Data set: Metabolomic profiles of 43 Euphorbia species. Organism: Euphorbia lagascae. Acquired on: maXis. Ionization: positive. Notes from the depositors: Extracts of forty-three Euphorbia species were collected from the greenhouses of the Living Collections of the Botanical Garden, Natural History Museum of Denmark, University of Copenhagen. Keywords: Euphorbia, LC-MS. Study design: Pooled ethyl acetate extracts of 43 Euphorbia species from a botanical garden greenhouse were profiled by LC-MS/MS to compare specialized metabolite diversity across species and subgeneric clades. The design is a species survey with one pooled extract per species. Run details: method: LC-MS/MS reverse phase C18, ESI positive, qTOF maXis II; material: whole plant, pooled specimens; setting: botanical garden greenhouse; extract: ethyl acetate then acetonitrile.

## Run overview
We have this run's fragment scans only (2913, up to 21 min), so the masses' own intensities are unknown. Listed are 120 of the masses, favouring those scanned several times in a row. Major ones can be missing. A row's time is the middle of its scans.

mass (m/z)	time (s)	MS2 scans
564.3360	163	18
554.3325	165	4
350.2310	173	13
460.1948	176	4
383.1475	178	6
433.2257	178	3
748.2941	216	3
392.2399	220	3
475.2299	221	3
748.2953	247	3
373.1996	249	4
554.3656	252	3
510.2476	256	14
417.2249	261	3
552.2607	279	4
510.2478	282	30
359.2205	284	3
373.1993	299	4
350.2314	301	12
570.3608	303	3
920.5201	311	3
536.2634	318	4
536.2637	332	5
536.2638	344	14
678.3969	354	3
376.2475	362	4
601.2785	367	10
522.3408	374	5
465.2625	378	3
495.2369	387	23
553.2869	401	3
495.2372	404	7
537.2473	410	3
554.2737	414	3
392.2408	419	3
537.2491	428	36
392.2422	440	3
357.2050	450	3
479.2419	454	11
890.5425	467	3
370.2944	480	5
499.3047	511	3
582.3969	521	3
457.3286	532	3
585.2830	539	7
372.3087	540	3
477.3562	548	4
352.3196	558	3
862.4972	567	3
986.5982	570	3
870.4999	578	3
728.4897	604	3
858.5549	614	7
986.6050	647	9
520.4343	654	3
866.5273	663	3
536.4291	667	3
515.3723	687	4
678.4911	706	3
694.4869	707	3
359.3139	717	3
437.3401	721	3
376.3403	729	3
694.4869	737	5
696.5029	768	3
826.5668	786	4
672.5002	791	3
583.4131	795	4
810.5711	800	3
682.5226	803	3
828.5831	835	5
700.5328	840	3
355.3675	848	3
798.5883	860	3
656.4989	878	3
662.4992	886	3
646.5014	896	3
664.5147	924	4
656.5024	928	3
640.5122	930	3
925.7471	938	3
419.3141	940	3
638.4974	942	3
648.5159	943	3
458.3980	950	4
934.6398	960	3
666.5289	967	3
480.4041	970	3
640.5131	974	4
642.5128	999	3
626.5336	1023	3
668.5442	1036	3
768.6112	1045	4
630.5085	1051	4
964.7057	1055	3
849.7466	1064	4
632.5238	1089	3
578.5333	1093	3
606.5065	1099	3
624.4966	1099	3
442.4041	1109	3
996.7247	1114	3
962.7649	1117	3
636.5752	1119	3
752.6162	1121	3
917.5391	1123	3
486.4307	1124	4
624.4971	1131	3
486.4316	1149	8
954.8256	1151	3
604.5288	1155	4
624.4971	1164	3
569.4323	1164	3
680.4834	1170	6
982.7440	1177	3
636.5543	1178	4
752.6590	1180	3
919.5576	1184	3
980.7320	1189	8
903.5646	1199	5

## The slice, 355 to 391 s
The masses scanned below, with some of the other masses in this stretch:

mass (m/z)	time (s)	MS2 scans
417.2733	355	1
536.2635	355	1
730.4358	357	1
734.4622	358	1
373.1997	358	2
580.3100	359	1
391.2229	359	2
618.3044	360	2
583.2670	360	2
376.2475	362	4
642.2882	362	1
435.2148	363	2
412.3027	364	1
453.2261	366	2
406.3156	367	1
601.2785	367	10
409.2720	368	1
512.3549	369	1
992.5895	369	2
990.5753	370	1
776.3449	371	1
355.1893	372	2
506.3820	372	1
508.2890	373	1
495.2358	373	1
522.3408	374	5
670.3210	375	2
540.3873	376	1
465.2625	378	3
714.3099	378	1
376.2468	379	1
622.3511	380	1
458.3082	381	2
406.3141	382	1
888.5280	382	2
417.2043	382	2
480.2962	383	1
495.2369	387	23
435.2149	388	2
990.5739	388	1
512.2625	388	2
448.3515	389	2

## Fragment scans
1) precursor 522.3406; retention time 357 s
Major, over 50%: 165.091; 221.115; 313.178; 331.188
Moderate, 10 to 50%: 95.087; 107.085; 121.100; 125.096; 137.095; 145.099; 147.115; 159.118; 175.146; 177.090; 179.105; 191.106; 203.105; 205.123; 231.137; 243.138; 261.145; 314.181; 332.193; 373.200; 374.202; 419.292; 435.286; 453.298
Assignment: Ion C29H48NO7+, likely [M+NH4]+ of C29H44O7; structure open. Estimated probability 0.92.
Peak assignments:
  m/z 331.188 C20H27O4+
  m/z 231.137 C15H19O2+
  m/z 221.115 C13H17O3+
  m/z 203.105 C13H15O2+
  m/z 191.106 C12H15O2+
  m/z 179.105 C11H15O2+
  m/z 177.090 C11H13O2+
  m/z 175.146 C13H19+
  m/z 165.091 C10H13O2+
  m/z 145.099 C11H13+
  m/z 137.095 C9H13O+
  m/z 125.096 C8H13O+
  m/z 107.085 C8H11+

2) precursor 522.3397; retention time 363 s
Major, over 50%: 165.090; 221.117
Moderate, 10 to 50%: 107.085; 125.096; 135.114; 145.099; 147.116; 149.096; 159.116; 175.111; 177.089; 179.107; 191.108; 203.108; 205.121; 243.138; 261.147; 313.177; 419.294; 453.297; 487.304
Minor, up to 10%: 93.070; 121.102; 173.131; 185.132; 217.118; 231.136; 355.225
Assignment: Ion C29H48NO7+, likely [M+NH4]+ of C29H44O7; structure open. Estimated probability 0.96.
Peak assignments:
  m/z 487.304 C29H43O6+
  m/z 261.147 C16H21O3+
  m/z 231.136 C15H19O2+
  m/z 221.117 C13H17O3+
  m/z 205.121 C13H17O2+
  m/z 185.132 C14H17+
  m/z 177.089 C11H13O2+
  m/z 175.111 C12H15O+
  m/z 173.131 C13H17+
  m/z 165.090 C10H13O2+
  m/z 159.116 C12H15+
  m/z 149.096 C10H13O+
  m/z 145.099 C11H13+
  m/z 125.096 C8H13O+
  m/z 107.085 C8H11+
  m/z 93.070 C7H9+

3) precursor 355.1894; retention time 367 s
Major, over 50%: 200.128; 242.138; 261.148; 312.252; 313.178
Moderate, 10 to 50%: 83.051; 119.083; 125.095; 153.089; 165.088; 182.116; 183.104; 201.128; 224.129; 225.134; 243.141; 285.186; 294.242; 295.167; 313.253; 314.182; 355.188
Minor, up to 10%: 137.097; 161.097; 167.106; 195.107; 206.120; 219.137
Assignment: The ion is C22H27O4+. Much of the strong signal is not assigned to this ion.

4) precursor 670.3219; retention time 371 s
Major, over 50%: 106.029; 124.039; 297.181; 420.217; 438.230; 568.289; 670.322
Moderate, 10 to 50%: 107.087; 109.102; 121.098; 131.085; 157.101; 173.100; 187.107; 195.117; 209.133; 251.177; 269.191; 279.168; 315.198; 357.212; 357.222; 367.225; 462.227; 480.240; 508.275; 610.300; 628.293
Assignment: Mass differences fit C2H4O2 to 610.300. Fragments with one fitting formula: 131.085 C10H11+, 124.039 C6H6NO2+. Formula: undetermined. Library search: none.

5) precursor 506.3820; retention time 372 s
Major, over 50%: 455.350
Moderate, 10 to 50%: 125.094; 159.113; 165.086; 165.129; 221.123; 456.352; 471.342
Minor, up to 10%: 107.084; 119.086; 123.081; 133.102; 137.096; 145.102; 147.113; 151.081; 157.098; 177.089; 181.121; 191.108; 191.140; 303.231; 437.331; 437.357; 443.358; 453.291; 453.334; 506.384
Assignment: Ion formula probably C30H52NO5+.

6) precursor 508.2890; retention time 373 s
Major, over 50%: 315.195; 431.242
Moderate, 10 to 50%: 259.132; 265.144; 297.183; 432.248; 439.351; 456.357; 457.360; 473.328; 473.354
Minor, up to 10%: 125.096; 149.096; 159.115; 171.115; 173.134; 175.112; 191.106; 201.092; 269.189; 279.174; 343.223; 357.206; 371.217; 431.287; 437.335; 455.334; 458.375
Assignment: Ion C27H42NO8+, likely [M+NH4]+ of C27H38O8; structure open.

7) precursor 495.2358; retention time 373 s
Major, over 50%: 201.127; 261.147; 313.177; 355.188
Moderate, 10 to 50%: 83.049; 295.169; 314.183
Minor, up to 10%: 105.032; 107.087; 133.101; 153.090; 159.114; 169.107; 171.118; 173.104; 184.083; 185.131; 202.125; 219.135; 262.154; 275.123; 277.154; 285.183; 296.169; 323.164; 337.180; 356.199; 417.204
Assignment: Ion formula probably C29H35O7+. Estimated probability 0.80.
Peak assignments:
  m/z 417.204 C27H29O4+
  m/z 355.188 C22H27O4+
  m/z 313.177 C20H25O3+
  m/z 285.183 C19H25O2+
  m/z 261.147 C16H21O3+
  m/z 153.090 C9H13O2+
  m/z 83.049 C5H7O+

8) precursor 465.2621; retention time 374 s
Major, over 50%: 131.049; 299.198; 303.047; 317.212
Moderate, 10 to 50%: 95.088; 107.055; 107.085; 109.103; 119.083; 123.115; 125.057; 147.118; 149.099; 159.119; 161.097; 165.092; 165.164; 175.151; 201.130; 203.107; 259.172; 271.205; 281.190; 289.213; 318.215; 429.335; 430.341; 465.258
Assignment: Ion formula probably C29H37O5+.

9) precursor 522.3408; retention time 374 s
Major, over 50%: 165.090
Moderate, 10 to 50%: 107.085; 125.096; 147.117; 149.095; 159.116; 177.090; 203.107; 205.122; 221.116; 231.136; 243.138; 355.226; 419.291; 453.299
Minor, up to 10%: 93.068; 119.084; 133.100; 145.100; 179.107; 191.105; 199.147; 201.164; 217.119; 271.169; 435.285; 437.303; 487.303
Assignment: Ion C29H48NO7+, likely [M+NH4]+ of C29H44O7; structure open. Estimated probability 0.97.
Peak assignments:
  m/z 487.303 C29H43O6+
  m/z 271.169 C18H23O2+
  m/z 231.136 C15H19O2+
  m/z 221.116 C13H17O3+
  m/z 205.122 C13H17O2+
  m/z 199.147 C15H19+
  m/z 191.105 C12H15O2+
  m/z 177.090 C11H13O2+
  m/z 165.090 C10H13O2+
  m/z 159.116 C12H15+
  m/z 149.095 C10H13O+
  m/z 145.100 C11H13+
  m/z 125.096 C8H13O+
  m/z 119.084 C9H11+
  m/z 107.085 C8H11+
  m/z 93.068 C7H9+

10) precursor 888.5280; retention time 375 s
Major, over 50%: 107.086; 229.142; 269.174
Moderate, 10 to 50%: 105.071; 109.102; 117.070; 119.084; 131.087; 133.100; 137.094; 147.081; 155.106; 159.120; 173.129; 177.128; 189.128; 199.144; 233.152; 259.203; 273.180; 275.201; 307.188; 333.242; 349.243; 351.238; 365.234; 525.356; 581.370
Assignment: Ion formula probably C45H78NO16+.

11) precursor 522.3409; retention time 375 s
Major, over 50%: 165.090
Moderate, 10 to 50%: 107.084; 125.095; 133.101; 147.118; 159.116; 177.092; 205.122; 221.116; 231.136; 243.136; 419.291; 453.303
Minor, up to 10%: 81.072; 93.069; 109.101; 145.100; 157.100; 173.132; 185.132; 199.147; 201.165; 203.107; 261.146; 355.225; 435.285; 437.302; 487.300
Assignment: Ion C29H48NO7+, likely [M+NH4]+ of C29H44O7; structure open. Estimated probability 0.96.
Peak assignments:
  m/z 487.300 C29H43O6+
  m/z 453.303 C25H43NO6+•
  m/z 261.146 C16H21O3+
  m/z 243.136 C16H19O2+
  m/z 231.136 C15H19O2+
  m/z 221.116 C13H17O3+
  m/z 199.147 C15H19+
  m/z 185.132 C14H17+
  m/z 165.090 C10H13O2+
  m/z 159.116 C12H15+
  m/z 157.100 C12H13+
  m/z 145.100 C11H13+
  m/z 125.095 C8H13O+
  m/z 109.101 C8H13+
  m/z 107.084 C8H11+
  m/z 93.069 C7H9+

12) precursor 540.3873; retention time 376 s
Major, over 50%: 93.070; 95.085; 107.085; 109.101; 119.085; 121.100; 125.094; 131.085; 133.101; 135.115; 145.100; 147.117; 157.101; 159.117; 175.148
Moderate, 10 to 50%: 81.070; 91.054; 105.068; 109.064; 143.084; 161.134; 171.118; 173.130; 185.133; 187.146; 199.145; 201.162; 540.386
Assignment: Ion C30H54NO7+, likely [M+NH4]+ of C30H50O7; structure open. Estimated probability 0.90.
Peak assignments:
  m/z 540.386 C30H54NO7+ (precursor)
  m/z 201.162 C15H21+
  m/z 187.146 C14H19+
  m/z 175.148 C13H19+
  m/z 145.100 C11H13+
  m/z 143.084 C11H11+
  m/z 131.085 C10H11+
  m/z 119.085 C9H11+
  m/z 109.101 C8H13+
  m/z 109.064 C7H9O+
  m/z 107.085 C8H11+
  m/z 95.085 C7H11+
  m/z 93.070 C7H9+
  m/z 91.054 C7H7+

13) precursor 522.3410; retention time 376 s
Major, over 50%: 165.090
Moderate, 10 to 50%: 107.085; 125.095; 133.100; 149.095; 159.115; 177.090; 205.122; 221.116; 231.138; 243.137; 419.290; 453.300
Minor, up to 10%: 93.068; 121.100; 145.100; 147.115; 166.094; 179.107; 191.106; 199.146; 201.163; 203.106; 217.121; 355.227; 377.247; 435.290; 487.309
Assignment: Ion C29H48NO7+, likely [M+NH4]+ of C29H44O7; structure open. Estimated probability 0.97.
Peak assignments:
  m/z 377.247 C26H33O2+
  m/z 243.137 C16H19O2+
  m/z 221.116 C13H17O3+
  m/z 217.121 C14H17O2+
  m/z 205.122 C13H17O2+
  m/z 203.106 C13H15O2+
  m/z 201.163 C15H21+
  m/z 199.146 C15H19+
  m/z 191.106 C12H15O2+
  m/z 177.090 C11H13O2+
  m/z 165.090 C10H13O2+
  m/z 159.115 C12H15+
  m/z 149.095 C10H13O+
  m/z 145.100 C11H13+
  m/z 125.095 C8H13O+
  m/z 107.085 C8H11+

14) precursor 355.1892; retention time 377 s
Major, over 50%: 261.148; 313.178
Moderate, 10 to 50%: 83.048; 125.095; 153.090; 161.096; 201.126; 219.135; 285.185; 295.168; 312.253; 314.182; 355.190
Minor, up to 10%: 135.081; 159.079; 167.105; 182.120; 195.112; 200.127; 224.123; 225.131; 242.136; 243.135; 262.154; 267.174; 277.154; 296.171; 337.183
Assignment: The ion is C22H27O4+. Estimated probability 0.95.
Peak assignments:
  m/z 355.190 C22H27O4+ (precursor)
  m/z 313.178 C20H25O3+
  m/z 295.168 C20H23O2+
  m/z 261.148 C16H21O3+
  m/z 243.135 C16H19O2+
  m/z 201.126 C14H17O+
  m/z 167.105 C10H15O2+
  m/z 159.079 C11H11O+
  m/z 153.090 C9H13O2+
  m/z 125.095 C8H13O+
  m/z 83.048 C5H7O+

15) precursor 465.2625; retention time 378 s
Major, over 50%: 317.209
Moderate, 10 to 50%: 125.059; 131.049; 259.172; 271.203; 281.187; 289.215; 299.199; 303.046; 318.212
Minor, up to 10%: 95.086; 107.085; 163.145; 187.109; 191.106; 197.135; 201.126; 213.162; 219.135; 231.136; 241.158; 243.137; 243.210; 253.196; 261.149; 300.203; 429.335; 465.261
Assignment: Ion C29H37O5+, likely [M+H]+ of C29H36O5; structure open. Estimated probability 0.84.
Peak assignments:
  m/z 465.261 C29H37O5+ (precursor)
  m/z 317.209 C20H29O3+
  m/z 299.199 C20H27O2+
  m/z 289.215 C19H29O2+
  m/z 281.187 C20H25O+
  m/z 271.203 C19H27O+
  m/z 243.210 C18H27+
  m/z 243.137 C16H19O2+
  m/z 241.158 C17H21O+
  m/z 231.136 C15H19O2+
  m/z 219.135 C14H19O2+
  m/z 213.162 C16H21+
  m/z 201.126 C14H17O+
  m/z 131.049 C9H7O+
  m/z 125.059 C7H9O2+
  m/z 107.085 C8H11+
  m/z 95.086 C7H11+

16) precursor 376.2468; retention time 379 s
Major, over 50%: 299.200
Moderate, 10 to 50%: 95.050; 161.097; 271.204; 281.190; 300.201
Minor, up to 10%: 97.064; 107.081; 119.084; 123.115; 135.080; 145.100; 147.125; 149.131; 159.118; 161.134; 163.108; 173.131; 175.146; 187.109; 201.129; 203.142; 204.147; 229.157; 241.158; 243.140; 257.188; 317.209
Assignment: Ion C22H34NO4+, likely [M+NH4]+ of C22H30O4; structure open.

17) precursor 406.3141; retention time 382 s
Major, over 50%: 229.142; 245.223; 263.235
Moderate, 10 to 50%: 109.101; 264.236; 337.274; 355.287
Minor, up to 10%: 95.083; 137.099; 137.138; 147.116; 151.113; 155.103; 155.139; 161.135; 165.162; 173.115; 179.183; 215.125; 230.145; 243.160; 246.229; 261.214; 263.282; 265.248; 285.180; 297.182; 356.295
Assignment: Fragments with one fitting formula: 165.162 C12H21+, 109.101 C8H13+. Tentative formulas, best first: C21H44NO6+ 0.19. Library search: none.

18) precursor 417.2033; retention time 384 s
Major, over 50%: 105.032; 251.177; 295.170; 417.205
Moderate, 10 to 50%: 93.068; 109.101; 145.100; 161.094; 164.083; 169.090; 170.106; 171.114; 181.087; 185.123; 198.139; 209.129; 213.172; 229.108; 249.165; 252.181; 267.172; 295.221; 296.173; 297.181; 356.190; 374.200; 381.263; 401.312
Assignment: Ion formula probably C27H29O4+. Another ion of the same compound would help confirm this.

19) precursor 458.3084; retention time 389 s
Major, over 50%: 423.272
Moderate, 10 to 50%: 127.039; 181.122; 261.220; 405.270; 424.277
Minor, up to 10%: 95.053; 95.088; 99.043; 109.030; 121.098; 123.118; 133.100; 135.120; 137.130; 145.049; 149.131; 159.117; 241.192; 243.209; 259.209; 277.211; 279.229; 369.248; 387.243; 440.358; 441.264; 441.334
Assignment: Ion C24H44NO7+, likely [M+NH4]+ of C24H40O7; structure open. Estimated probability 0.95.
Peak assignments:
  m/z 423.272 C24H39O6+
  m/z 261.220 C18H29O+
  m/z 243.209 C18H27+
  m/z 241.192 C18H25+
  m/z 181.122 C11H17O2+
  m/z 145.049 C6H9O4+
  m/z 127.039 C6H7O3+
  m/z 99.043 C5H7O2+

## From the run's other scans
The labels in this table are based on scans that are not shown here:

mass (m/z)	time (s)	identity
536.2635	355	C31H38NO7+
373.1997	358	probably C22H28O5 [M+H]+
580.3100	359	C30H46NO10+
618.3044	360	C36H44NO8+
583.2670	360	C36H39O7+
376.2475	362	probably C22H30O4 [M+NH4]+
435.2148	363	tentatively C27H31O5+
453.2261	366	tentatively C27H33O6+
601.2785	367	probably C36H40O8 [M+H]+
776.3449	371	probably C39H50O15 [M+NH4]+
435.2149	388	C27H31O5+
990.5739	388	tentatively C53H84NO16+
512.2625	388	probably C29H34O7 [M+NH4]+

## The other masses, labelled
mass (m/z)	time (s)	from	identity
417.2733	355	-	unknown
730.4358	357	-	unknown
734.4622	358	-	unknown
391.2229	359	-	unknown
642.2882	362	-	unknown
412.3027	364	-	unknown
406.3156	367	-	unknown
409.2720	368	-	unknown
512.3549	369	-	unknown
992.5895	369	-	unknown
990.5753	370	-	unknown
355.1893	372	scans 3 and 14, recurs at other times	probably C22H27O4+ (the spectrum may be mixed) (perhaps background, or a peak's tail)
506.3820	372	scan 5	tentatively C30H52NO5+
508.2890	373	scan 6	probably C27H38O8 [M+NH4]+
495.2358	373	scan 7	tentatively C29H35O7+
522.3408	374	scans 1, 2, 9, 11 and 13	probably C29H44O7 [M+NH4]+
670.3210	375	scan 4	unknown
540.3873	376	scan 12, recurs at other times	probably C30H50O7 [M+NH4]+ (perhaps background, or a peak's tail)
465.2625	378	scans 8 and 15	probably C29H36O5 [M+H]+
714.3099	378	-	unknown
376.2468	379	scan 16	probably C22H30O4 [M+NH4]+
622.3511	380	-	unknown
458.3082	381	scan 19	probably C24H40O7 [M+NH4]+
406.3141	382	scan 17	unknown
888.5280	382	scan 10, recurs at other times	tentatively C45H78NO16+ (perhaps background, or a peak's tail)
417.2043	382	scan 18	tentatively C27H29O4+
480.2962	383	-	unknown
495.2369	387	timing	probably [M+H]+ of the molecule that gives 512.2625 (C29H34O7)
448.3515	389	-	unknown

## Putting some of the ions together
- At 388 s, 2 masses probably come from one molecule, C29H34O7: 512.2625 [M+NH4]+ and 495.2369 [M+H]+.